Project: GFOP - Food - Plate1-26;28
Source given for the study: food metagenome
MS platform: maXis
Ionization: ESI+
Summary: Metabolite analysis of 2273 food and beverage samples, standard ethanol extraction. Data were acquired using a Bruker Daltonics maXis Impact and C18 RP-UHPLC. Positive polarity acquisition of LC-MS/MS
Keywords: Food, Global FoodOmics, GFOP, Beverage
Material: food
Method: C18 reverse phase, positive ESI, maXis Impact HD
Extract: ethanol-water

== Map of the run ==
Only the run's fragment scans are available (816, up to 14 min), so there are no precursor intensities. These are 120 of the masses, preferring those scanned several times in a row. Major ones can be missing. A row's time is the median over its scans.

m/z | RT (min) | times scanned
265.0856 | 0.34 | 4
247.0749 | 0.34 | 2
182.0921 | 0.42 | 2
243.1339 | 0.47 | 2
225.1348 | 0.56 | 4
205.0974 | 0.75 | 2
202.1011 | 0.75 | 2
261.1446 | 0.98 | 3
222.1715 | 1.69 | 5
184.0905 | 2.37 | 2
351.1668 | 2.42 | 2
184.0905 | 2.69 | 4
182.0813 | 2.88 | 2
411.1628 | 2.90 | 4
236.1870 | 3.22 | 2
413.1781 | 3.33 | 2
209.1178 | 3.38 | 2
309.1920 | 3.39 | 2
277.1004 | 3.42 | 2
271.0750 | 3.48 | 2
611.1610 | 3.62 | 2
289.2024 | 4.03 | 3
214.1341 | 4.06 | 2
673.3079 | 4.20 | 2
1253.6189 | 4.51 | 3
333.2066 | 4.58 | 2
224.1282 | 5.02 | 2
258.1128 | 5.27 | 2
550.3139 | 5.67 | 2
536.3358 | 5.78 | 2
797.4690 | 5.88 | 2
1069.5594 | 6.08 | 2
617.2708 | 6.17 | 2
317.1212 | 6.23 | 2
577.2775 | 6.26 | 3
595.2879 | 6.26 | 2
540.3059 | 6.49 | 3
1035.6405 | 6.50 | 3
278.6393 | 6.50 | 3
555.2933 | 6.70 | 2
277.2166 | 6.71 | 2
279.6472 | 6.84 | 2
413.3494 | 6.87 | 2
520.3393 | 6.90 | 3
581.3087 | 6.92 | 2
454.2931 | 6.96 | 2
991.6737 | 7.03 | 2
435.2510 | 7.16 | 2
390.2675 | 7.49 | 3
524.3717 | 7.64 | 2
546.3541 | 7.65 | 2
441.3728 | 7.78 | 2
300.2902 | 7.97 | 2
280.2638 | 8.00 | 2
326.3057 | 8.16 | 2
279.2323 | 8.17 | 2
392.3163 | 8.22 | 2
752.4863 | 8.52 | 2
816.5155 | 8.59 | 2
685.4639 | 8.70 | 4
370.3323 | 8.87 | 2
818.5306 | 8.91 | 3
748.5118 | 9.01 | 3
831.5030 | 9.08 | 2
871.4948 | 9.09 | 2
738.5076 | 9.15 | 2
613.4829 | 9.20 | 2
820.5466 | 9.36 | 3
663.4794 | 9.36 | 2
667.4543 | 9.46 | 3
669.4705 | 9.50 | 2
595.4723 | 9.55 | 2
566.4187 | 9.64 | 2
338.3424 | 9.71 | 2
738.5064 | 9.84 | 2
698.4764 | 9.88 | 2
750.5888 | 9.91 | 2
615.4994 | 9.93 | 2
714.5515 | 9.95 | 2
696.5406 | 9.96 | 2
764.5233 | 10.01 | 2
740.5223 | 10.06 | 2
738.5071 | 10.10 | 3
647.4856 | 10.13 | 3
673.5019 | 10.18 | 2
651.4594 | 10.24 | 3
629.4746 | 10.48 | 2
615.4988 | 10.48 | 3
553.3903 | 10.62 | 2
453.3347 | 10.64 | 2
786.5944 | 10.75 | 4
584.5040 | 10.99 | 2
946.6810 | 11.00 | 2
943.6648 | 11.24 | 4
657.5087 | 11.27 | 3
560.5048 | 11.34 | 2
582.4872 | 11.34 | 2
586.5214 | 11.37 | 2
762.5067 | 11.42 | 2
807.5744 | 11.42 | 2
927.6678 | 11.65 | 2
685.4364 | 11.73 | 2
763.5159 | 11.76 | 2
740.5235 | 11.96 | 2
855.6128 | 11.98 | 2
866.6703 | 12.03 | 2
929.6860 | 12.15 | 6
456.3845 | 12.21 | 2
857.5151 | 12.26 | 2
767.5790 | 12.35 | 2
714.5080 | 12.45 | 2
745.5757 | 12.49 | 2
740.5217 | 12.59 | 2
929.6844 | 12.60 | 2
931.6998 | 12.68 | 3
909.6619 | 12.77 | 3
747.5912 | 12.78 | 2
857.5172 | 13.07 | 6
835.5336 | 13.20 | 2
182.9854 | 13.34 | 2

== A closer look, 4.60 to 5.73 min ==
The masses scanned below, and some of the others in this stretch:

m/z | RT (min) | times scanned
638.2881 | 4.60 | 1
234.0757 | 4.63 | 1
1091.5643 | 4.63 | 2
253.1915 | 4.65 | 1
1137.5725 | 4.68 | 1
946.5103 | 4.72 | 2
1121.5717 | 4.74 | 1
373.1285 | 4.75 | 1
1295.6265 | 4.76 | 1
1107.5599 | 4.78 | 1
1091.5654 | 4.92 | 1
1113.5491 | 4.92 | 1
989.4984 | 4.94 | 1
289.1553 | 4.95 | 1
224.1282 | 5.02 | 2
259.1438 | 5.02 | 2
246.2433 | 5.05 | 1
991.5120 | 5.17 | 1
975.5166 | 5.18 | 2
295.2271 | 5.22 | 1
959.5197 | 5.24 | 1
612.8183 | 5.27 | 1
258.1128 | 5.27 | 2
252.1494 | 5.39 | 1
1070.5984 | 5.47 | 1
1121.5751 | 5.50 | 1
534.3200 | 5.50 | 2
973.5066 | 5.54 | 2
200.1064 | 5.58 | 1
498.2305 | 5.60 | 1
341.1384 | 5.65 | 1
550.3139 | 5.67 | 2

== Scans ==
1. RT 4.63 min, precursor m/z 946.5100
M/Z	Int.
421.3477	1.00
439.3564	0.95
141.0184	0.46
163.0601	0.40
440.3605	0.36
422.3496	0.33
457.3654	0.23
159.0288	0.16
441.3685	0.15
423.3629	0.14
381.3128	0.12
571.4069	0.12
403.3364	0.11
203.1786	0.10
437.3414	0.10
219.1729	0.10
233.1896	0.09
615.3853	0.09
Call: By mass alone: 141.0184 C6H5O4+.

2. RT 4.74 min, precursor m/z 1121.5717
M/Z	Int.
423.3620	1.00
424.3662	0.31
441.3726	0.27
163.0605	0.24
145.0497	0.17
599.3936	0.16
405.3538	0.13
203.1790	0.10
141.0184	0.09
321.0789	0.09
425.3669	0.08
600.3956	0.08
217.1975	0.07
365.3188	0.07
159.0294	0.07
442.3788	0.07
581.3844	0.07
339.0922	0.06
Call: Assigned product ions: 441.3726 C30H49O2+, 423.3620 C30H47O+, 163.0605 C6H11O5+, 145.0497 C6H9O4+. [M+H]+ of C54H88O24; a weak lead is Camellioside D, CC1(C)CCC2(CO)C(O)CC3(C)C(=CCC4C5(C)CCC(OC6OC(C(=O)O)C(O)C(OC7OC(CO)C(O)C(O)C7OC7OC(CO)C(O)C(O)C7O)C6OC6OC(CO)C(O)C(O)C6O)C(C)(C)C5CCC43C)C2C1 or something close to it. Estimated probability 0.52. Likely class: Prenol lipids.
Candidates for C54H88O24 [M+H]+, with the chance of each: Camellioside D, CC1(C)CCC2(CO)C(O)CC3(C)C(=CCC4C5(C)CCC(OC6OC(C(=O)O)C(O)C(OC7OC(CO)C(O)C(O)C7OC7OC(CO)C(O)C(O)C7O)C6OC6OC(CO)C(O)C(O)C6O)C(C)(C)C5CCC43C)C2C1, p=0.07 | CC1(C)CC(OC2OC(CO)C(O)C(O)C2O)C2(C)CCC3(C)C(=CCC4C5(C)CCC(OC6OC(C(=O)O)C(O)C(O)C6OC6OC(CO)C(O)C(O)C6OC6OC(CO)C(O)C(O)C6O)C(C)(CO)C5CCC43C)C2C1 (in silico), p=0.03 | none of these, p=0.90

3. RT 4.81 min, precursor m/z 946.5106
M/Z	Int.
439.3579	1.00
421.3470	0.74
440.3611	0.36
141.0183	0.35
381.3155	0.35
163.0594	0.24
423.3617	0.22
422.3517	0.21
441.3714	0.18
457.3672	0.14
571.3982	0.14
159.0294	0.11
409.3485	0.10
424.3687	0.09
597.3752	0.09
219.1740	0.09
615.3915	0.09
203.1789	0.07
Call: By mass alone: 141.0183 C6H5O4+.

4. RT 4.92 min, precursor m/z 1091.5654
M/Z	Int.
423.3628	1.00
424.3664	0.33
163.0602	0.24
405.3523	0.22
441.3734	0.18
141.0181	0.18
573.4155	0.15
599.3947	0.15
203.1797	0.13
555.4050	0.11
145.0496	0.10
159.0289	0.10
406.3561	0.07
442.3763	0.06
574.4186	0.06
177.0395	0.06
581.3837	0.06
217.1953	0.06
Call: Peaks explained: 441.3734 C30H49O2+, 423.3628 C30H47O+, 405.3523 C30H45+, 203.1797 C15H23+, 163.0602 C6H11O5+, 141.0181 C6H5O4+. Ion C53H87O23+, likely [M+H]+ of C53H86O23; structure open. Estimated probability 0.98.
Candidates for C53H86O23 [M+H]+, with the chance of each: CC1(C)CC(OC2OCC(O)C(O)C2O)C2(C)CCC3(C)C(=CCC4C5(C)CCC(OC6OC(C(=O)O)C(O)C(O)C6OC6OC(CO)C(O)C(O)C6OC6OC(CO)C(O)C(O)C6O)C(C)(CO)C5CCC43C)C2C1 (in silico), p=0.09 | CC1(C)CC2C3=CCC4C5(C)CCC(OC6OC(C(=O)O)C(O)C(O)C6OC6OC(CO)C(O)C(O)C6OC6OC(CO)C(O)C(O)C6O)C(C)(CO)C5CCC4(C)C3(C)CCC2(C)CC1OC1OCC(O)C(O)C1O, p=0.08 | none of these, p=0.83

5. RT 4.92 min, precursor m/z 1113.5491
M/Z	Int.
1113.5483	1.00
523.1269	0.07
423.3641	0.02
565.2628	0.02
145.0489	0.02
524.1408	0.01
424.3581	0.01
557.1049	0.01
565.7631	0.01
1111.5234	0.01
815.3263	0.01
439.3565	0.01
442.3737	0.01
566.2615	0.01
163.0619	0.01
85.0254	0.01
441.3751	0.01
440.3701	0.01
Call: Elutes with scan 4, and the two masses fit one molecule, C53H86O23, as [M+H]+ there and [M+Na]+ here. The ion is then C53H86NaO23+.

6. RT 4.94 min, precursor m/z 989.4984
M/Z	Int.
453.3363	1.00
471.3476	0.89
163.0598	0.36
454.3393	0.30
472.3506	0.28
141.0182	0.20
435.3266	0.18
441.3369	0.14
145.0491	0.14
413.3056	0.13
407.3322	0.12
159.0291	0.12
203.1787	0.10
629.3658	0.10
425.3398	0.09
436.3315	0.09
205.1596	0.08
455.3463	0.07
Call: Assigned product ions: 471.3476 C30H47O4+, 453.3363 C30H45O3+, 441.3369 C29H45O3+, 435.3266 C30H43O2+, 163.0598 C6H11O5+, 141.0182 C6H5O4+. [M+H]+ of C48H76O21; a weak lead is CC1(C)CCC2(C(=O)OC3OC(CO)C(O)C(O)C3O)CCC3(C)C(=CCC4C5(C)CC(O)C(OC6OC(C(=O)O)C(O)C(O)C6OC6OC(CO)C(O)C(O)C6O)C(C)(CO)C5CCC43C)C2C1 or something close to it. Estimated probability 0.52.

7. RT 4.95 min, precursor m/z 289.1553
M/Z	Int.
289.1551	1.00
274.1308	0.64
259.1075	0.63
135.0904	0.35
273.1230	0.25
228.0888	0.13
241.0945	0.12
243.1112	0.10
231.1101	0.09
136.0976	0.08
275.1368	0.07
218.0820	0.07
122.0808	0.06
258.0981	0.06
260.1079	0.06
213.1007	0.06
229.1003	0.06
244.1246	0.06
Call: Assigned ions: 273.1230 C15H17N2O3+, 259.1075 C14H15N2O3+. Ion C16H21N2O3+, likely [M+H]+ of C16H20N2O3; structure open. Estimated probability 0.82.

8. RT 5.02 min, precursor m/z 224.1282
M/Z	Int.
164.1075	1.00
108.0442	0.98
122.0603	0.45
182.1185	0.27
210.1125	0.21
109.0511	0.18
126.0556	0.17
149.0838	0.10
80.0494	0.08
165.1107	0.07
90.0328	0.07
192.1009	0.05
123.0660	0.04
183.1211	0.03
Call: Ion formula C12H18NO3+; adduct and structure open. Estimated probability 1.00. Likely class: Pyridines and derivatives.

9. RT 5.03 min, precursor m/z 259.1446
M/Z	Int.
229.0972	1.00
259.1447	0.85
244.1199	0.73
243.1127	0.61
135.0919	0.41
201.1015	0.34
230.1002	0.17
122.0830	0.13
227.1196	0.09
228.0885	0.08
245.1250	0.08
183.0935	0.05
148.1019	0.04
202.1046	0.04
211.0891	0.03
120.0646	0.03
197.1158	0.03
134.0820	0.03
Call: Ion C15H19N2O2+, likely [M+H]+ of C15H18N2O2; structure open. Estimated probability 0.96.

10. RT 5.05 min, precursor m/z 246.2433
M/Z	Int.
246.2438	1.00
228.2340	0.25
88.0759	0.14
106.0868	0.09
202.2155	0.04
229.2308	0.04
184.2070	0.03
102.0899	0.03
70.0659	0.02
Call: Ion formula C14H32NO2+; adduct and structure open. This scan alone may not settle the call.

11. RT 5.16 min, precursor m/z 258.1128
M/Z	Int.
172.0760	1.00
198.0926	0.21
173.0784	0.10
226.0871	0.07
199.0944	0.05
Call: Neutral losses: C2H4O2 to 198.0926. Formula candidates: C15H16NO3+, score 0.85. If right, neutral C15H15NO3, [M+H]+. If C15H16NO3+: peaks explained: 226.0871 C14H12NO2+, 172.0760 C11H10NO+.

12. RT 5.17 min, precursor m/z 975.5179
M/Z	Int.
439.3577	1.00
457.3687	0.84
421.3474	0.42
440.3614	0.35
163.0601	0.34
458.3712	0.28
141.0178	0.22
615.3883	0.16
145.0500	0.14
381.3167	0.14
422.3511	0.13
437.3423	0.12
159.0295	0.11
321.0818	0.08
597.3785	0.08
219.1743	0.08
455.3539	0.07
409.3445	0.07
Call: Fragments: 457.3687 C30H49O3+, 439.3577 C30H47O2+, 421.3474 C30H45O+. Ion C48H79O20+, likely [M+H]+ of C48H78O20; structure open. Estimated probability 0.94.

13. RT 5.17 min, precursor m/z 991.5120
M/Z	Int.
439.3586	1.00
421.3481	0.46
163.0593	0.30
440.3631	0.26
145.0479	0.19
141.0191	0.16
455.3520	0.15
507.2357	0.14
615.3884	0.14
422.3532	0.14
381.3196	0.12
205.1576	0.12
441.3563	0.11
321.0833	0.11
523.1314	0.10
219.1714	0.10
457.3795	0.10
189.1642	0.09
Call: Assigned product ions: 439.3586 C30H47O2+, 421.3481 C30H45O+, 163.0593 C6H11O5+. [M+H]+ of C48H78O21; a weak lead is CC1OC(OC2C(O)C3(CO)C(O)CC4(C)C(=CCC5C6(C)CCC(OC7OC(C(=O)O)C(O)C(O)C7OC7OC(CO)C(O)C(O)C7O)C(C)(CO)C6CCC54C)C3CC2(C)C)C(O)C(O)C1O or something close to it. Estimated probability 0.51.

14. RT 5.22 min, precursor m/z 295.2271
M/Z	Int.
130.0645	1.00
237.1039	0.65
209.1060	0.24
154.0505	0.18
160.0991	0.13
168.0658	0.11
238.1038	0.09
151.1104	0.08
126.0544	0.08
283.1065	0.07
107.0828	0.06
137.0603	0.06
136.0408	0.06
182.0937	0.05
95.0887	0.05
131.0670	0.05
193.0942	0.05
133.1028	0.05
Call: Ion formula C18H31O3+; adduct and structure open. This scan alone may not settle the call. Much of the strong signal is not assigned to this ion.

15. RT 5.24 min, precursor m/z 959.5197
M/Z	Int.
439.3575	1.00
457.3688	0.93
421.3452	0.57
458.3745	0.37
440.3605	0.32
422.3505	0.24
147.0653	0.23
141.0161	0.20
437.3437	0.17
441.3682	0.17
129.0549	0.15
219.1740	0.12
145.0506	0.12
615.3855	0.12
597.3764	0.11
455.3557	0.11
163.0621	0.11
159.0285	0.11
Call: Assigned ions: 457.3688 C30H49O3+, 439.3575 C30H47O2+, 421.3452 C30H45O+. [M+H]+ of C48H78O19; a weak lead is CC1OC(OC2C(OC3C(OC4CCC5(C)C(CCC6(C)C5CC=C5C7CC(C)(CO)CC(O)C7(C)CCC56C)C4(C)CO)OC(C(=O)O)C(O)C3O)OC(CO)C(O)C2O)C(O)C(O)C1O or something close to it. Estimated probability 0.52.
Candidates for C48H78O19 [M+H]+, with the chance of each: CC1OC(OC2C(OC3C(OC4CCC5(C)C(CCC6(C)C5CC=C5C7CC(C)(CO)CC(O)C7(C)CCC56C)C4(C)CO)OC(C(=O)O)C(O)C3O)OC(CO)C(O)C2O)C(O)C(O)C1O, p=0.26 | soyasaponin A3, CC1OC(OC2C(OC3C(OC4CCC5(C)C(CCC6(C)C5CC=C5C7CC(C)(C)C(O)C(O)C7(C)CCC56C)C4(C)CO)OC(C(=O)O)C(O)C3O)OC(CO)C(O)C2O)C(O)C(O)C1O, p=0.11 | CC1OC(OC2C(OC3C(OC4CCC5(C)C(CCC6(C)C5CC=C5C7CC(C)(CO)C(C)C(O)C7(C)CCC56C)C4CO)OC(C(=O)O)C(O)C3O)OC(CO)C(O)C2O)C(O)C(O)C1O, p=0.05 | none of these, p=0.58

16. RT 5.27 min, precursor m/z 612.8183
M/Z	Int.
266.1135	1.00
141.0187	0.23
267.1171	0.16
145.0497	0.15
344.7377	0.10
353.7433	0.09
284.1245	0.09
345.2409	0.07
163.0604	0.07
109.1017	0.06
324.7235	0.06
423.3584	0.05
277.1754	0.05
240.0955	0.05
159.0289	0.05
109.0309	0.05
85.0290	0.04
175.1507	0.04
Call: By mass alone: 163.0604 C6H11O5+, 145.0497 C6H9O4+, 141.0187 C6H5O4+, 109.1017 C8H13+.

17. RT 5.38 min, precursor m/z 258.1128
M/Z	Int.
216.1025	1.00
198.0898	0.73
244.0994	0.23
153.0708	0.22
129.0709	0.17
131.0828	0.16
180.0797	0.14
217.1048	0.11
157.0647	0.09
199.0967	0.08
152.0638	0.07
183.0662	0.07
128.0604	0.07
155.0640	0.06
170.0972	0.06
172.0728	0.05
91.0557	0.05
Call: Neutral losses: C2H2O to 216.1025, C5H7NO3 to 129.0709. Ion formula probably C15H16NO3+. This ion alone may not settle the call.

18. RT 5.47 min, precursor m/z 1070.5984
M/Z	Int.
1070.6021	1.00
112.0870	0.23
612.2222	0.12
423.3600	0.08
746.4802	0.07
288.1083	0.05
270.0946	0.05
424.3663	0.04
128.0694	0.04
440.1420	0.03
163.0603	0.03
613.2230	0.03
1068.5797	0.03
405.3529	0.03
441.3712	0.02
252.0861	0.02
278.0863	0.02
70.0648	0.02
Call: By mass alone: 163.0603 C6H11O5+, 112.0870 C5H10N3+, 70.0648 C4H8N+. Often a marker: 163.0603 (hexose oxonium); isomers are possible.

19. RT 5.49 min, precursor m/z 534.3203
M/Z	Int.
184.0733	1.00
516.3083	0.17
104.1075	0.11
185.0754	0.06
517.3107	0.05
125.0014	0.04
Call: Neutral losses: H2O to 516.3083. Fragment formulas: 516.3083 C26H47NO7P+, 184.0733 C5H15NO4P+, 104.1075 C5H14NO+. Tentatively the lipid LPC 18:3;O (C26H48NO8P, [M+H]+). Estimated probability 0.50.

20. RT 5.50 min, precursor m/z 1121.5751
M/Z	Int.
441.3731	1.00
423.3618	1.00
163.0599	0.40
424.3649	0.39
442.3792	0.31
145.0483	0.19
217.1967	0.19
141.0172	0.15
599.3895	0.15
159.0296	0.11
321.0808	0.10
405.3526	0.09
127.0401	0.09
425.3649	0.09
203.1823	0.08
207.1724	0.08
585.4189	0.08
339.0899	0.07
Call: Peaks explained: 441.3731 C30H49O2+, 423.3618 C30H47O+, 163.0599 C6H11O5+. [M+H]+ of C54H88O24; a weak lead is Camellioside D, CC1(C)CCC2(CO)C(O)CC3(C)C(=CCC4C5(C)CCC(OC6OC(C(=O)O)C(O)C(OC7OC(CO)C(O)C(O)C7OC7OC(CO)C(O)C(O)C7O)C6OC6OC(CO)C(O)C(O)C6O)C(C)(C)C5CCC43C)C2C1 or something close to it. Estimated probability 0.52. Likely class: Prenol lipids.
Candidates for C54H88O24 [M+H]+, with the chance of each: Camellioside D, CC1(C)CCC2(CO)C(O)CC3(C)C(=CCC4C5(C)CCC(OC6OC(C(=O)O)C(O)C(OC7OC(CO)C(O)C(O)C7OC7OC(CO)C(O)C(O)C7O)C6OC6OC(CO)C(O)C(O)C6O)C(C)(C)C5CCC43C)C2C1, p=0.07 | CC1(C)CC(OC2OC(CO)C(O)C(O)C2O)C2(C)CCC3(C)C(=CCC4C5(C)CCC(OC6OC(C(=O)O)C(O)C(O)C6OC6OC(CO)C(O)C(O)C6OC6OC(CO)C(O)C(O)C6O)C(C)(CO)C5CCC43C)C2C1 (in silico), p=0.03 | none of these, p=0.90

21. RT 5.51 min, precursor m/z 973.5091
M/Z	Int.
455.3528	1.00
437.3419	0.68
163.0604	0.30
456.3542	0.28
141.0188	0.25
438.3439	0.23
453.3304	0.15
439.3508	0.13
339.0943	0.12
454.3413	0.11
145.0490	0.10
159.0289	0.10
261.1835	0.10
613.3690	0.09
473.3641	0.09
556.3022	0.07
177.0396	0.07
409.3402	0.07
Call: By mass alone: 163.0604 C6H11O5+, 159.0289 C6H7O5+, 141.0188 C6H5O4+. Often a marker: 163.0604 (hexose oxonium); isomers are possible.

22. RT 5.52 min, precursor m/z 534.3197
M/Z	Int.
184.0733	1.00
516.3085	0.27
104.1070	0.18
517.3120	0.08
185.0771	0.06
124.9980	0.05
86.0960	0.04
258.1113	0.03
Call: Neutral losses: H2O to 516.3085. Peaks explained: 516.3085 C26H47NO7P+, 184.0733 C5H15NO4P+, 104.1070 C5H14NO+. Tentatively the lipid LPC 18:3;O (C26H48NO8P, [M+H]+). Estimated probability 0.50.

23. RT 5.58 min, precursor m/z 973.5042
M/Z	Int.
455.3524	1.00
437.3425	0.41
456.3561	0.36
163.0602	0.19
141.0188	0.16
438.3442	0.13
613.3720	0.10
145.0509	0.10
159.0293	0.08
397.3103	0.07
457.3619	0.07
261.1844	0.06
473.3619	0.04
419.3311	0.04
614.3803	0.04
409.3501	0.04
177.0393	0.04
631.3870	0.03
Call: Fragments: 455.3524 C30H47O3+, 437.3425 C30H45O2+, 163.0602 C6H11O5+. [M+H]+ of C48H76O20; a weak lead is CC1(C)CCC2(C(=O)OC3OC(CO)C(O)C(O)C3O)CCC3(C)C(=CCC4C5(C)CCC(OC6OC(C(=O)O)C(O)C(O)C6OC6OC(CO)C(O)C(O)C6O)C(C)(CO)C5CCC43C)C2C1 or something close to it. Estimated probability 0.51.

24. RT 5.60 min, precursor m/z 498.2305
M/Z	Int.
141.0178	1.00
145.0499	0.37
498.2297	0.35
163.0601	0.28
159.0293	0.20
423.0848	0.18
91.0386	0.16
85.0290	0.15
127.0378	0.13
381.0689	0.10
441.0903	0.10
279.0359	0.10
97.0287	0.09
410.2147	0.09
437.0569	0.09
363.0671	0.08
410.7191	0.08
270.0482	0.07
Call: By mass alone: 145.0499 C6H9O4+, 97.0287 C5H5O2+, 91.0386 C3H7O3+, 85.0290 C4H5O2+.

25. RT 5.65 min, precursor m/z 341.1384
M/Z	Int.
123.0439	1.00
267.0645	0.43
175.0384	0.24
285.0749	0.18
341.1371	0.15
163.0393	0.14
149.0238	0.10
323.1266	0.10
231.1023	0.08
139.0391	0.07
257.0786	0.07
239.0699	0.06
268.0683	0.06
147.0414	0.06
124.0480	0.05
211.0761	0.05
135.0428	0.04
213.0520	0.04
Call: Neutral losses: C4H8 to 285.0749. Assigned ions: 267.0645 C16H11O4+, 175.0384 C10H7O3+, 123.0439 C7H7O2+. [M+H]+ of C20H20O5; a weak lead is 5-Deoxykievitone, CC(C)=CCc1c(O)ccc2c1OCC(c1ccc(O)cc1O)C2=O or something close to it. Estimated probability 0.62. Likely class: Isoflavonoids.
Candidates for C20H20O5 [M+H]+, with the chance of each: 5-Deoxykievitone, CC(C)=CCc1c(O)ccc2c1OCC(c1ccc(O)cc1O)C2=O, p=0.24 | CC(C)=CCc1c(O)ccc2c1OC(=O)C(c1ccc(O)cc1O)C2, p=0.05 | 2'-hydroxyneobavaisoflavanone, CC(C)=CCc1c(O)ccc(C2COc3cc(O)ccc3C2=O)c1O, p=0.04 | CC(C)=CCc1cc2c(cc1O)OCC(c1ccc(O)cc1O)C2=O, p=0.03 | none of these, p=0.64

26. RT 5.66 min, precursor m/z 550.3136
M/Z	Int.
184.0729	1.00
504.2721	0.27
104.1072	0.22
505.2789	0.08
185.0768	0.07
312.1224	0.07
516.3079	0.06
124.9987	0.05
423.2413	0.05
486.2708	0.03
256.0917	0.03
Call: Neutral losses: C2H6O to 504.2721. Ion C26H49NO9P+, likely [M+H]+ of C26H48NO9P; structure open. Estimated probability 0.83.

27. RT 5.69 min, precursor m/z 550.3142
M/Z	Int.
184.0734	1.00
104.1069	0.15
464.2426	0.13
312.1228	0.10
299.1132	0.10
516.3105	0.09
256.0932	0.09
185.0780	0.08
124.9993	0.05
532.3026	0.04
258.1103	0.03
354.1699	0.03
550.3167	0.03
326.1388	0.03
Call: Fragments: 464.2426 C21H39NO8P+, 184.0734 C5H15NO4P+, 124.9993 C2H6O4P+, 104.1069 C5H14NO+. Tentatively the lipid LPC 18:3;O2 (C26H48NO9P, [M+H]+). Estimated probability 0.56.

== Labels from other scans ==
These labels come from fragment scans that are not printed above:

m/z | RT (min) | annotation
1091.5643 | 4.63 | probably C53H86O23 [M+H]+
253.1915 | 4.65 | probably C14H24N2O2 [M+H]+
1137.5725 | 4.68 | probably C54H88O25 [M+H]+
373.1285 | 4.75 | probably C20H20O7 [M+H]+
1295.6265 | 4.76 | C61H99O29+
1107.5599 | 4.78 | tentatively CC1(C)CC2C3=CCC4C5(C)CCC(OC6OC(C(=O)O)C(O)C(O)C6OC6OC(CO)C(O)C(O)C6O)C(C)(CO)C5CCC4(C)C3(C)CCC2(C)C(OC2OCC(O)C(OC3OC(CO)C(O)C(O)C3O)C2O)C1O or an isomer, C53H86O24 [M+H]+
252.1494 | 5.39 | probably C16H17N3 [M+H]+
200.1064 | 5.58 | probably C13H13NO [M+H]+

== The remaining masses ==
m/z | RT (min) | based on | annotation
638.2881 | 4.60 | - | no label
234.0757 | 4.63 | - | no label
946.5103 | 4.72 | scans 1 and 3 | no label
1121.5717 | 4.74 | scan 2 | tentatively Camellioside D or an isomer, C54H88O24 [M+H]+
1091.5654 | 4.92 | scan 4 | probably C53H86O23 [M+H]+
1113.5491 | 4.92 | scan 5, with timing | probably [M+Na]+ of the molecule that gives 1091.5654 (C53H86O23)
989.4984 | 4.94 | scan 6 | tentatively CC1(C)CCC2(C(=O)OC3OC(CO)C(O)C(O)C3O)CCC3(C)C(=CCC4C5(C)CC(O)C(OC6OC(C(=O)O)C(O)C(O)C6OC6OC(CO)C(O)C(O)C6O)C(C)(CO)C5CCC43C)C2C1 or an isomer, C48H76O21 [M+H]+
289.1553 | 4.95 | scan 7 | probably C16H20N2O3 [M+H]+
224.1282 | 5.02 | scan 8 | C12H18NO3+
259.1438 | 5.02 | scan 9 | probably C15H18N2O2 [M+H]+
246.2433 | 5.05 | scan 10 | probably C14H32NO2+
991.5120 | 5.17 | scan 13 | tentatively CC1OC(OC2C(O)C3(CO)C(O)CC4(C)C(=CCC5C6(C)CCC(OC7OC(C(=O)O)C(O)C(O)C7OC7OC(CO)C(O)C(O)C7O)C(C)(CO)C6CCC54C)C3CC2(C)C)C(O)C(O)C1O or an isomer, C48H78O21 [M+H]+
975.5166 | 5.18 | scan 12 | probably C48H78O20 [M+H]+
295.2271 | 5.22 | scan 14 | probably C18H31O3+ (the spectrum may be mixed)
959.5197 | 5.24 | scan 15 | tentatively CC1OC(OC2C(OC3C(OC4CCC5(C)C(CCC6(C)C5CC=C5C7CC(C)(CO)CC(O)C7(C)CCC56C)C4(C)CO)OC(C(=O)O)C(O)C3O)OC(CO)C(O)C2O)C(O)C(O)C1O or an isomer, C48H78O19 [M+H]+
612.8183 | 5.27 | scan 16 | no label
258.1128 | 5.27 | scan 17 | tentatively C15H16NO3+
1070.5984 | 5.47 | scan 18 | no label
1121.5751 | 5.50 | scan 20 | tentatively Camellioside D or an isomer, C54H88O24 [M+H]+
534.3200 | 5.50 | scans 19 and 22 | tentatively LPC 18:3;O, C26H48NO8P [M+H]+
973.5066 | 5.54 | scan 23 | tentatively CC1(C)CCC2(C(=O)OC3OC(CO)C(O)C(O)C3O)CCC3(C)C(=CCC4C5(C)CCC(OC6OC(C(=O)O)C(O)C(O)C6OC6OC(CO)C(O)C(O)C6O)C(C)(CO)C5CCC43C)C2C1 or an isomer, C48H76O20 [M+H]+
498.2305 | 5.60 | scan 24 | no label
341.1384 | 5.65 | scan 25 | tentatively 5-Deoxykievitone or an isomer, C20H20O5 [M+H]+
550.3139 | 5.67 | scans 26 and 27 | tentatively LPC 18:3;O2, C26H48NO9P [M+H]+

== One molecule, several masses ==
- At 4.92 min, 2 masses probably come from one molecule, C53H86O23: 1091.5654 [M+H]+ and 1113.5491 [M+Na]+.